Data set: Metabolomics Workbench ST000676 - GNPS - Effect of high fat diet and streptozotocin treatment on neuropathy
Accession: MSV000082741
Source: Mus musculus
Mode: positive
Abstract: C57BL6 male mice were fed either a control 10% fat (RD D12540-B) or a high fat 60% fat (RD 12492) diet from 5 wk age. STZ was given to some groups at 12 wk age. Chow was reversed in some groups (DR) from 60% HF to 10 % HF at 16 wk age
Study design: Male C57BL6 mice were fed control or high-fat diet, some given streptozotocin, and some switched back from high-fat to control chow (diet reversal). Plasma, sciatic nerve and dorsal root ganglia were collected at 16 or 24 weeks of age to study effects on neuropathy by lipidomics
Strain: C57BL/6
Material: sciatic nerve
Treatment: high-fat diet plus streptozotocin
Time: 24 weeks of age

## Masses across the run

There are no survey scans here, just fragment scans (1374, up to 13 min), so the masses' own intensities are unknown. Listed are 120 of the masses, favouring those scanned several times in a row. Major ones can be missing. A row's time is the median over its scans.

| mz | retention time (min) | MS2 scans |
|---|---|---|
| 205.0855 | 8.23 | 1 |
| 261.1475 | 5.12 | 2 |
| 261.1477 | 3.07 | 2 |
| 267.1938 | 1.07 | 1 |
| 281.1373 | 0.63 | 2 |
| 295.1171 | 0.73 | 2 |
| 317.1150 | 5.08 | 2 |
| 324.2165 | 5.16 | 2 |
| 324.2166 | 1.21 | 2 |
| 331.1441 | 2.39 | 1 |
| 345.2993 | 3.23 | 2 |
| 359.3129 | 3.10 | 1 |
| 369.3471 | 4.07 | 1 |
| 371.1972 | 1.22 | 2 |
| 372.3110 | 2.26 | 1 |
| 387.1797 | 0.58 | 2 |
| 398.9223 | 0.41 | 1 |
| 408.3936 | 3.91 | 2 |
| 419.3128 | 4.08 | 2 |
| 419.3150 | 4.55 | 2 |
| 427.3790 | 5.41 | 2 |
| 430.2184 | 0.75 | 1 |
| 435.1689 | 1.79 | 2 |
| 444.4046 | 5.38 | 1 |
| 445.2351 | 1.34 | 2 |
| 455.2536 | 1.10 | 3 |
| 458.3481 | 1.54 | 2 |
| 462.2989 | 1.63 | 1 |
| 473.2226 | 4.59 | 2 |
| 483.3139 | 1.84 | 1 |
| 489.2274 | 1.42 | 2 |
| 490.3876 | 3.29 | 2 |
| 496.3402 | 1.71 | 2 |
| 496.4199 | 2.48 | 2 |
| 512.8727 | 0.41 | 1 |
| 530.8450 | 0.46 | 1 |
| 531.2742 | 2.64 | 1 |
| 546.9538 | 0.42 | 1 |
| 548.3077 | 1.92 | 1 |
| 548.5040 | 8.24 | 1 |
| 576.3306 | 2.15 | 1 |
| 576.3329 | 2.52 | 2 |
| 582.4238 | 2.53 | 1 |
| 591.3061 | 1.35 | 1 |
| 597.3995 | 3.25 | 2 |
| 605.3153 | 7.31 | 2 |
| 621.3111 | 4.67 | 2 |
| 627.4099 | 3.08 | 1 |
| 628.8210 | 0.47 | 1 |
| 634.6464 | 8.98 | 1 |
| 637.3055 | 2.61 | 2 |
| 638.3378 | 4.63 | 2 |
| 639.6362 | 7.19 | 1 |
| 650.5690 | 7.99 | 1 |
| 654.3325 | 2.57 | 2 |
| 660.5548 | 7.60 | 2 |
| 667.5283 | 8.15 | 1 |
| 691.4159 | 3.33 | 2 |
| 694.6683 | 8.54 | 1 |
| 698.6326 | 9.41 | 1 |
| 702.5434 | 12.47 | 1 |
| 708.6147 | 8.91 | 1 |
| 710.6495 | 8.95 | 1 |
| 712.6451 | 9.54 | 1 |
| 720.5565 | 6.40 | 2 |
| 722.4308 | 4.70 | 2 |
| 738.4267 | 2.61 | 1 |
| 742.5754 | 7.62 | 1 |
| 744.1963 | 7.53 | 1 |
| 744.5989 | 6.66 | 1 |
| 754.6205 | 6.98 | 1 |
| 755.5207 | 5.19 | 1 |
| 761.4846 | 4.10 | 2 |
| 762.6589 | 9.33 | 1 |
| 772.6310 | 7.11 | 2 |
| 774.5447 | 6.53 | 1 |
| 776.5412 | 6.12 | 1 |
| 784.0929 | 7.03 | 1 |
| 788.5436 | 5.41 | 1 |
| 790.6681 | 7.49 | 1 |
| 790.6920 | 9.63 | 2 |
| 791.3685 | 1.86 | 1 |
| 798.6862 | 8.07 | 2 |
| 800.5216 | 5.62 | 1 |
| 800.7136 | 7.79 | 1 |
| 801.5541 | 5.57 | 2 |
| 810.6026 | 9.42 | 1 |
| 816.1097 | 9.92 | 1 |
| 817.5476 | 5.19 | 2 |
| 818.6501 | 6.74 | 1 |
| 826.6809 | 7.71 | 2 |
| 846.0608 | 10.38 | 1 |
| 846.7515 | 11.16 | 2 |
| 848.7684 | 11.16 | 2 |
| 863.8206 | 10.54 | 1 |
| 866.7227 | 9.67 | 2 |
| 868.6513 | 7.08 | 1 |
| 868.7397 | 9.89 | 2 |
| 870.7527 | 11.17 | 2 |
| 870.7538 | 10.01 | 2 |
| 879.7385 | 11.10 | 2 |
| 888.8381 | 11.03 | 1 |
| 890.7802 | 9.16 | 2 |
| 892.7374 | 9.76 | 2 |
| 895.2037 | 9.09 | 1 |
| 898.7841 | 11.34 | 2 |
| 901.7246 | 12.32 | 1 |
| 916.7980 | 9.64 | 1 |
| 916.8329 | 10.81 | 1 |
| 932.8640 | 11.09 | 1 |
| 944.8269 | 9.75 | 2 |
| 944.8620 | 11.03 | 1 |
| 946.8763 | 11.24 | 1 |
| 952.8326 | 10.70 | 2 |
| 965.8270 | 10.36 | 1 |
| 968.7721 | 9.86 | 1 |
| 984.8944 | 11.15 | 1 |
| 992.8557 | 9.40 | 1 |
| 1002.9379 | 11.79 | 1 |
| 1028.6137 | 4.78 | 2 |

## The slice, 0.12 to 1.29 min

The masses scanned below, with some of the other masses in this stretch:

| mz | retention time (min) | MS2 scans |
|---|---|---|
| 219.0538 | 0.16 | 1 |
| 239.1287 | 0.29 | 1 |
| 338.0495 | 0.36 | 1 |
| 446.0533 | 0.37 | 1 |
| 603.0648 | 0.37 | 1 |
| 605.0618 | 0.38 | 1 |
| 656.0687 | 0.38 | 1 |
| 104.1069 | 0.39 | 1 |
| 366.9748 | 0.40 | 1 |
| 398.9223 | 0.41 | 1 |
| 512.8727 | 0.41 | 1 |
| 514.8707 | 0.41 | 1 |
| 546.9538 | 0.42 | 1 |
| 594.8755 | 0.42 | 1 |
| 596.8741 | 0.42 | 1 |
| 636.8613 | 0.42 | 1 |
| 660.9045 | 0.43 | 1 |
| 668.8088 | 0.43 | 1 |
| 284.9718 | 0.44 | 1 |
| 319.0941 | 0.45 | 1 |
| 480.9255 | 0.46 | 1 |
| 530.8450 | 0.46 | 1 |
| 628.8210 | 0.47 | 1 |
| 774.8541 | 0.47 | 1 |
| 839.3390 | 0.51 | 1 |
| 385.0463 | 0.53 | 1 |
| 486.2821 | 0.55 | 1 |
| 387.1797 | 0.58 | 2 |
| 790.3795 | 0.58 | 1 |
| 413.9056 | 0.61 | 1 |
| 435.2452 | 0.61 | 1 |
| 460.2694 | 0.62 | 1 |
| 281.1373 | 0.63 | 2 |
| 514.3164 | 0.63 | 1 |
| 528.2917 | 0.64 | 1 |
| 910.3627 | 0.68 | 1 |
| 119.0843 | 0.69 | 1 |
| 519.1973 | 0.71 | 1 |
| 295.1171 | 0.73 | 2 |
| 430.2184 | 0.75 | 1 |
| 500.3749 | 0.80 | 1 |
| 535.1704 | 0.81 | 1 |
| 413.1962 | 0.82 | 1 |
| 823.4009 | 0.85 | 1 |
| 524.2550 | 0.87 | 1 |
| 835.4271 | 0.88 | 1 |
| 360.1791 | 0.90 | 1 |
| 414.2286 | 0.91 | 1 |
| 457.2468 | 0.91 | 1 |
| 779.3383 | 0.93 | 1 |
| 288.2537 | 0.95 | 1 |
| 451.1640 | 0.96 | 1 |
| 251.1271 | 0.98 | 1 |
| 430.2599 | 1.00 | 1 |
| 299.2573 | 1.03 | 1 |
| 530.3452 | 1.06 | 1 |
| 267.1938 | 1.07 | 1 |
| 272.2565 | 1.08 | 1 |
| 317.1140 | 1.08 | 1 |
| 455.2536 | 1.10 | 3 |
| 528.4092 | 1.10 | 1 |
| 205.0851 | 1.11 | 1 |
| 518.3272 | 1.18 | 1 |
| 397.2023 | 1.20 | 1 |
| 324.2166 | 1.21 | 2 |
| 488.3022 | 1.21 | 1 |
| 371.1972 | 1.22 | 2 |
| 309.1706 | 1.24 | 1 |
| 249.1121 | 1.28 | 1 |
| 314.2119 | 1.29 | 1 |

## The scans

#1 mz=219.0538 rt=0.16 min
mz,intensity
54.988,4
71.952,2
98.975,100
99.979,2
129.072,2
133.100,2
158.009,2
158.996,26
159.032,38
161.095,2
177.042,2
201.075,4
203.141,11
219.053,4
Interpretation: Likely metal adduct ion.

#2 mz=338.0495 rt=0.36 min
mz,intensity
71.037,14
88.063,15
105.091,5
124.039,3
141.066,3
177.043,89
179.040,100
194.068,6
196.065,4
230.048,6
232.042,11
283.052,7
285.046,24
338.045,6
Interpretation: Likely inorganic or metal-containing ion. This scan alone may not settle the call.

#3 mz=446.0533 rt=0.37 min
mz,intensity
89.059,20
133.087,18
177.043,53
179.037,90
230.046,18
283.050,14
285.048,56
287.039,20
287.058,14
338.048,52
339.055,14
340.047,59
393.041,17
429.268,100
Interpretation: Best ion formula, uncertain: C20H21BrN3O2S+. This scan alone may not settle the call.

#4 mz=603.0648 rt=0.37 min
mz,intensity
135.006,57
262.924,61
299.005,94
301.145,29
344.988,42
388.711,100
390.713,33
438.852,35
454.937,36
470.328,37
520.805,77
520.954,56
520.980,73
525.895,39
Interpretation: Likely inorganic or metal-containing ion. This scan alone may not settle the call.

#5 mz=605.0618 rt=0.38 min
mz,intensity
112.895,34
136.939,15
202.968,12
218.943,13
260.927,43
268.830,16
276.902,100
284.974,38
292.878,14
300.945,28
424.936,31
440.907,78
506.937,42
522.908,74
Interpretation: Likely inorganic or metal-containing ion.

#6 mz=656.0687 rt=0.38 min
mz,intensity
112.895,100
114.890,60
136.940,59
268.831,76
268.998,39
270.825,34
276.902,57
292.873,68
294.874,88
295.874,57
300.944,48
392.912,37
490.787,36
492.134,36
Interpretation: Likely inorganic or metal-containing ion. This scan alone may not settle the call.

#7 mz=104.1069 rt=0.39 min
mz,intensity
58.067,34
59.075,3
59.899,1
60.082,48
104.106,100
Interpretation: The ion is C5H14NO+. This scan alone may not settle the call.

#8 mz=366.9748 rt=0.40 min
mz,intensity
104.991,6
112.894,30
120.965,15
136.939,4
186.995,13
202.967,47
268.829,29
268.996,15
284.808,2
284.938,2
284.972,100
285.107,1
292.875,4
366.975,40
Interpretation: Likely inorganic or metal-containing ion.

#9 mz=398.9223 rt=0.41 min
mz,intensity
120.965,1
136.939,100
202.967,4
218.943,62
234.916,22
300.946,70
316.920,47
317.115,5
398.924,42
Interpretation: Likely inorganic or metal-containing ion.

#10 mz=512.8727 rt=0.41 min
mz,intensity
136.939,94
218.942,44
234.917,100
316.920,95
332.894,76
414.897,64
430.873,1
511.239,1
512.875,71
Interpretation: Likely inorganic or metal-containing ion.

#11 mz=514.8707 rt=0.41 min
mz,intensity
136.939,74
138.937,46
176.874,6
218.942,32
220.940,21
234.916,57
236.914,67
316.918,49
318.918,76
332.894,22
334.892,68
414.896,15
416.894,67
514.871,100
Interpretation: Likely inorganic or metal-containing ion.

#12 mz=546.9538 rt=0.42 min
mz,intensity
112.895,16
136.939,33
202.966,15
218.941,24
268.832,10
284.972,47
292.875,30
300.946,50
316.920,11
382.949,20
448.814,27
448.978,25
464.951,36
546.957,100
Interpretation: Likely inorganic or metal-containing ion.

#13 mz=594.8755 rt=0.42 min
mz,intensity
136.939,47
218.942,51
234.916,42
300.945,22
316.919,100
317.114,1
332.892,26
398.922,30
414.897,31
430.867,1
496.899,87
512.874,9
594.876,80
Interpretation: Likely inorganic or metal-containing ion.

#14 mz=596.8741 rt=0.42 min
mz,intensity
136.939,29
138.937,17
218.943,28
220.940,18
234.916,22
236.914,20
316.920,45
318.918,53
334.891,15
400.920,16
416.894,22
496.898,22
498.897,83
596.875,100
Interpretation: Likely inorganic or metal-containing ion.

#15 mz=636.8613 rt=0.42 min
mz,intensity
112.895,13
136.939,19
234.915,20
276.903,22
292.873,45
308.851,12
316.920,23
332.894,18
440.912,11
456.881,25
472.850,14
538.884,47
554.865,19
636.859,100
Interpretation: Likely inorganic or metal-containing ion.

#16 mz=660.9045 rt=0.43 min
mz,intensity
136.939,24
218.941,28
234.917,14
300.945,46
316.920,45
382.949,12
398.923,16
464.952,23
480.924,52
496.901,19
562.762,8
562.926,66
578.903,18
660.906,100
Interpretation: Likely inorganic or metal-containing ion.

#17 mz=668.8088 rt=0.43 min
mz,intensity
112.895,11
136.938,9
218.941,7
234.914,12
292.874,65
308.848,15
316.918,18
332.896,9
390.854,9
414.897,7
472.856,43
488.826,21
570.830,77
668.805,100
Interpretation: Likely inorganic or metal-containing ion.

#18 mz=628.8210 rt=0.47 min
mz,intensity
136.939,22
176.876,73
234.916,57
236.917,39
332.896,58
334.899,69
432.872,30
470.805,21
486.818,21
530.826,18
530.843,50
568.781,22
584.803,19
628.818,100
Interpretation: Likely inorganic or metal-containing ion. This scan alone may not settle the call.

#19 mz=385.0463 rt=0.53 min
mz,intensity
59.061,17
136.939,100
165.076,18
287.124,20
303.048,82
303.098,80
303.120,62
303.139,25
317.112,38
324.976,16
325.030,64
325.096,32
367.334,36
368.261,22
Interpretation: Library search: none. No confident formula. Low-mass fragments fit 59.061 C2H7N2+.

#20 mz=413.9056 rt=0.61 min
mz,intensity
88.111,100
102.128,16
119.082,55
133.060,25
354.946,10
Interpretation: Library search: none. No confident formula. Low-mass fragments fit 102.128 C6H16N+, 88.111 C5H14N+.

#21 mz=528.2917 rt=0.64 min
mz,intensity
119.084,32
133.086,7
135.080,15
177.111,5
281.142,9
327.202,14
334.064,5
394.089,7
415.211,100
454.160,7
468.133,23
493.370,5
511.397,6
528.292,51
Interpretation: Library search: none. Formula candidates: C23H47NO10P+, score 0.16.

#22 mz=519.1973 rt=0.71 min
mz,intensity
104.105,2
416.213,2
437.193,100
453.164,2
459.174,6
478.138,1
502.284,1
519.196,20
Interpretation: Best ion formula, uncertain: C28H32NaO8+.
Peak assignments:
  m/z 459.174 C26H28NaO6+ (loss of C2H4O2)
  m/z 519.196 precursor

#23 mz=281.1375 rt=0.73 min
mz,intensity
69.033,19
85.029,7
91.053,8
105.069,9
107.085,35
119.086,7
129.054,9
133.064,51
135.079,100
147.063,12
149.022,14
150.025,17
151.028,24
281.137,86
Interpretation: The ion is C15H21O5+.
Peak assignments:
  m/z 69.033 C4H5O+
  m/z 85.029 C4H5O2+ (loss of C11H16O3)
  m/z 91.053 C7H7+ (loss of C8H14O5)
  m/z 105.069 C8H9+ (loss of C7H12O5)
  m/z 107.085 C8H11+ (loss of C7H10O5)
  m/z 119.086 C9H11+ (loss of C6H10O5)
  m/z 129.054 C6H9O3+ (loss of C9H12O2)
  m/z 133.064 C9H9O+ (loss of C6H12O4)
  m/z 135.079 C9H11O+ (loss of C6H10O4)
  m/z 149.022 C8H5O3+ (loss of C7H16O2)
  m/z 281.137 precursor

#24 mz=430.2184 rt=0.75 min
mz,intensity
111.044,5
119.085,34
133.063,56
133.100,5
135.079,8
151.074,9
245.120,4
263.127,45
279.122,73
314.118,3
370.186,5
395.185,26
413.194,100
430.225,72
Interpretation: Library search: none. Formula candidates: C25H33FNO2S+, score 0.14. Low-mass fragments fit 119.085 C9H11+.

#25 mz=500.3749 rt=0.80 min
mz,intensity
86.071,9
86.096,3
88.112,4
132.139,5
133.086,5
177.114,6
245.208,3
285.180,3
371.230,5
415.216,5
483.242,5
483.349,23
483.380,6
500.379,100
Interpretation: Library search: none. No confident formula. Losses from the precursor: NH3 to 483.349. Low-mass fragments fit 132.139 C7H18NO+, 88.112 C5H14N+, 86.096 C5H12N+.

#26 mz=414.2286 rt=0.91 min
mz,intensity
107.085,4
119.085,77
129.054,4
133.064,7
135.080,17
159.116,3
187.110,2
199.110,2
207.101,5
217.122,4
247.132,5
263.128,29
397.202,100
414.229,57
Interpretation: Ion C24H32NO5+, likely [M+NH4]+ of C24H28O5; structure open.
Peak assignments:
  m/z 107.085 C8H11+
  m/z 119.085 C9H11+
  m/z 133.064 C9H9O+
  m/z 135.080 C9H11O+
  m/z 207.101 C12H15O3+
  m/z 247.132 C15H19O3+ (loss of C9H13NO2)
  m/z 263.128 C15H19O4+ (loss of C9H13NO)
  m/z 397.202 C24H29O5+ (loss of NH3)
  m/z 414.229 precursor

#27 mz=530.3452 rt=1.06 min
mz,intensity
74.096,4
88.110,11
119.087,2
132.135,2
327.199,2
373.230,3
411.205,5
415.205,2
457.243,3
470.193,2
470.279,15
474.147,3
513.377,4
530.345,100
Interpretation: Best ion formula, uncertain: C29H49NNaO6+.

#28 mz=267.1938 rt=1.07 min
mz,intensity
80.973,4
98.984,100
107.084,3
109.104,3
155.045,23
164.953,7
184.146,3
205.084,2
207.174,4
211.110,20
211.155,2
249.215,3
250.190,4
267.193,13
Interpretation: Best ion formula, uncertain: C16H27O3+. Another ion of the same compound would help confirm this. Much of the strong signal is not assigned to this ion.

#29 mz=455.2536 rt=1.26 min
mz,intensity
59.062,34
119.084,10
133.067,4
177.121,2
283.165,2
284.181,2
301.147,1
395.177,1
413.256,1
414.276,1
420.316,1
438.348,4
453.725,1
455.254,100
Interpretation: Best ion formula, uncertain: C26H35N2O5+. Another ion of the same compound would help confirm this.

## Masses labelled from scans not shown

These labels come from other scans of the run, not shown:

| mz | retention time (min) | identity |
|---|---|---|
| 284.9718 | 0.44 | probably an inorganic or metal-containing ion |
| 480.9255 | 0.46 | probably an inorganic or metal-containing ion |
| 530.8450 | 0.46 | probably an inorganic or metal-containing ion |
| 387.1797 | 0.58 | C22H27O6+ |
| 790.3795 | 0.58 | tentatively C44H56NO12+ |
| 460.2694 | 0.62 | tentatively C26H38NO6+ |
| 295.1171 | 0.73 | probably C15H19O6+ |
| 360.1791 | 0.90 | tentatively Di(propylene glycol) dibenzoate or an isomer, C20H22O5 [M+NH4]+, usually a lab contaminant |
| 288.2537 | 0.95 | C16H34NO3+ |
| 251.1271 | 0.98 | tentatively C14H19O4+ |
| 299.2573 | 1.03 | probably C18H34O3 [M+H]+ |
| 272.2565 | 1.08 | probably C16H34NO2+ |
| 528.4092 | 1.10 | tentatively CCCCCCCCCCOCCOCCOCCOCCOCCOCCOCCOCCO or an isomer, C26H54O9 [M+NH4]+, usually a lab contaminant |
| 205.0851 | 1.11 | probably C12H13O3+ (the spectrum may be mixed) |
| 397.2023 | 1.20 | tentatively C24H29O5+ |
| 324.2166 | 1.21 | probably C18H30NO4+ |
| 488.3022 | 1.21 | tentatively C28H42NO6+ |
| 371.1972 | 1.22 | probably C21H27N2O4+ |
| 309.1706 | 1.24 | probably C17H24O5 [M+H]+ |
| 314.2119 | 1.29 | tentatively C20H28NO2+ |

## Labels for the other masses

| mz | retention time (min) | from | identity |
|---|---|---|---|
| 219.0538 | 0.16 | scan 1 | probably a metal adduct ion |
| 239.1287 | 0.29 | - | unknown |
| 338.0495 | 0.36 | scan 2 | probably an inorganic or metal-containing ion |
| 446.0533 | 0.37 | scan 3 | tentatively C20H21BrN3O2S+ |
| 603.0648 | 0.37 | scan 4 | probably an inorganic or metal-containing ion |
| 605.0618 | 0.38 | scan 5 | probably an inorganic or metal-containing ion |
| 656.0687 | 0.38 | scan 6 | probably an inorganic or metal-containing ion |
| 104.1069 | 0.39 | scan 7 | probably C5H14NO+ |
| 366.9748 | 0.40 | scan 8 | probably an inorganic or metal-containing ion |
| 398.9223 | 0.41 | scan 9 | probably an inorganic or metal-containing ion |
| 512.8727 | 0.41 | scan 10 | probably an inorganic or metal-containing ion |
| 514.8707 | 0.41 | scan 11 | probably an inorganic or metal-containing ion |
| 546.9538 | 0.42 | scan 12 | probably an inorganic or metal-containing ion |
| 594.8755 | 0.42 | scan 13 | probably an inorganic or metal-containing ion |
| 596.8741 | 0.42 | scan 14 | probably an inorganic or metal-containing ion |
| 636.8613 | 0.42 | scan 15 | probably an inorganic or metal-containing ion |
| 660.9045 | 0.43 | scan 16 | probably an inorganic or metal-containing ion |
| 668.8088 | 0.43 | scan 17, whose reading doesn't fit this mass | unknown |
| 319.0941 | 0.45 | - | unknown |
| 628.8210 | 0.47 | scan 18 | probably an inorganic or metal-containing ion |
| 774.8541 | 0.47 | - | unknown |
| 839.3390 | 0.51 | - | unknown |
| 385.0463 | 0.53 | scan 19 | unknown |
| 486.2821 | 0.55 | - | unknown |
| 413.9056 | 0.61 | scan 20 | unknown |
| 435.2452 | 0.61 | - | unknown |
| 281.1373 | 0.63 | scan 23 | C15H21O5+ |
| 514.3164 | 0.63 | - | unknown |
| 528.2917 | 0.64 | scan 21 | unknown |
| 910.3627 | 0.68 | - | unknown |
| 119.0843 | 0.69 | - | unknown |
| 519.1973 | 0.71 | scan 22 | tentatively C28H32NaO8+ |
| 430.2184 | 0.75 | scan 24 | unknown |
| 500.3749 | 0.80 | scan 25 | unknown |
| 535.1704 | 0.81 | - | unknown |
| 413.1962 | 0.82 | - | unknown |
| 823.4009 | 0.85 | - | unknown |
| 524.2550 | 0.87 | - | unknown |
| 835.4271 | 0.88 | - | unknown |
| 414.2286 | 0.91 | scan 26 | probably C24H28O5 [M+NH4]+ |
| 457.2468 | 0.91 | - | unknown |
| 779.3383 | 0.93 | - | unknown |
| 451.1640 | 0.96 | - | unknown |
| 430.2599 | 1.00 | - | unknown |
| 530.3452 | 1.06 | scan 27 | tentatively C29H49NNaO6+ |
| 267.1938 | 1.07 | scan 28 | tentatively C16H27O3+ (the spectrum may be mixed) |
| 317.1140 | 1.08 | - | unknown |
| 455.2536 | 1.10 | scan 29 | tentatively C26H35N2O5+ |
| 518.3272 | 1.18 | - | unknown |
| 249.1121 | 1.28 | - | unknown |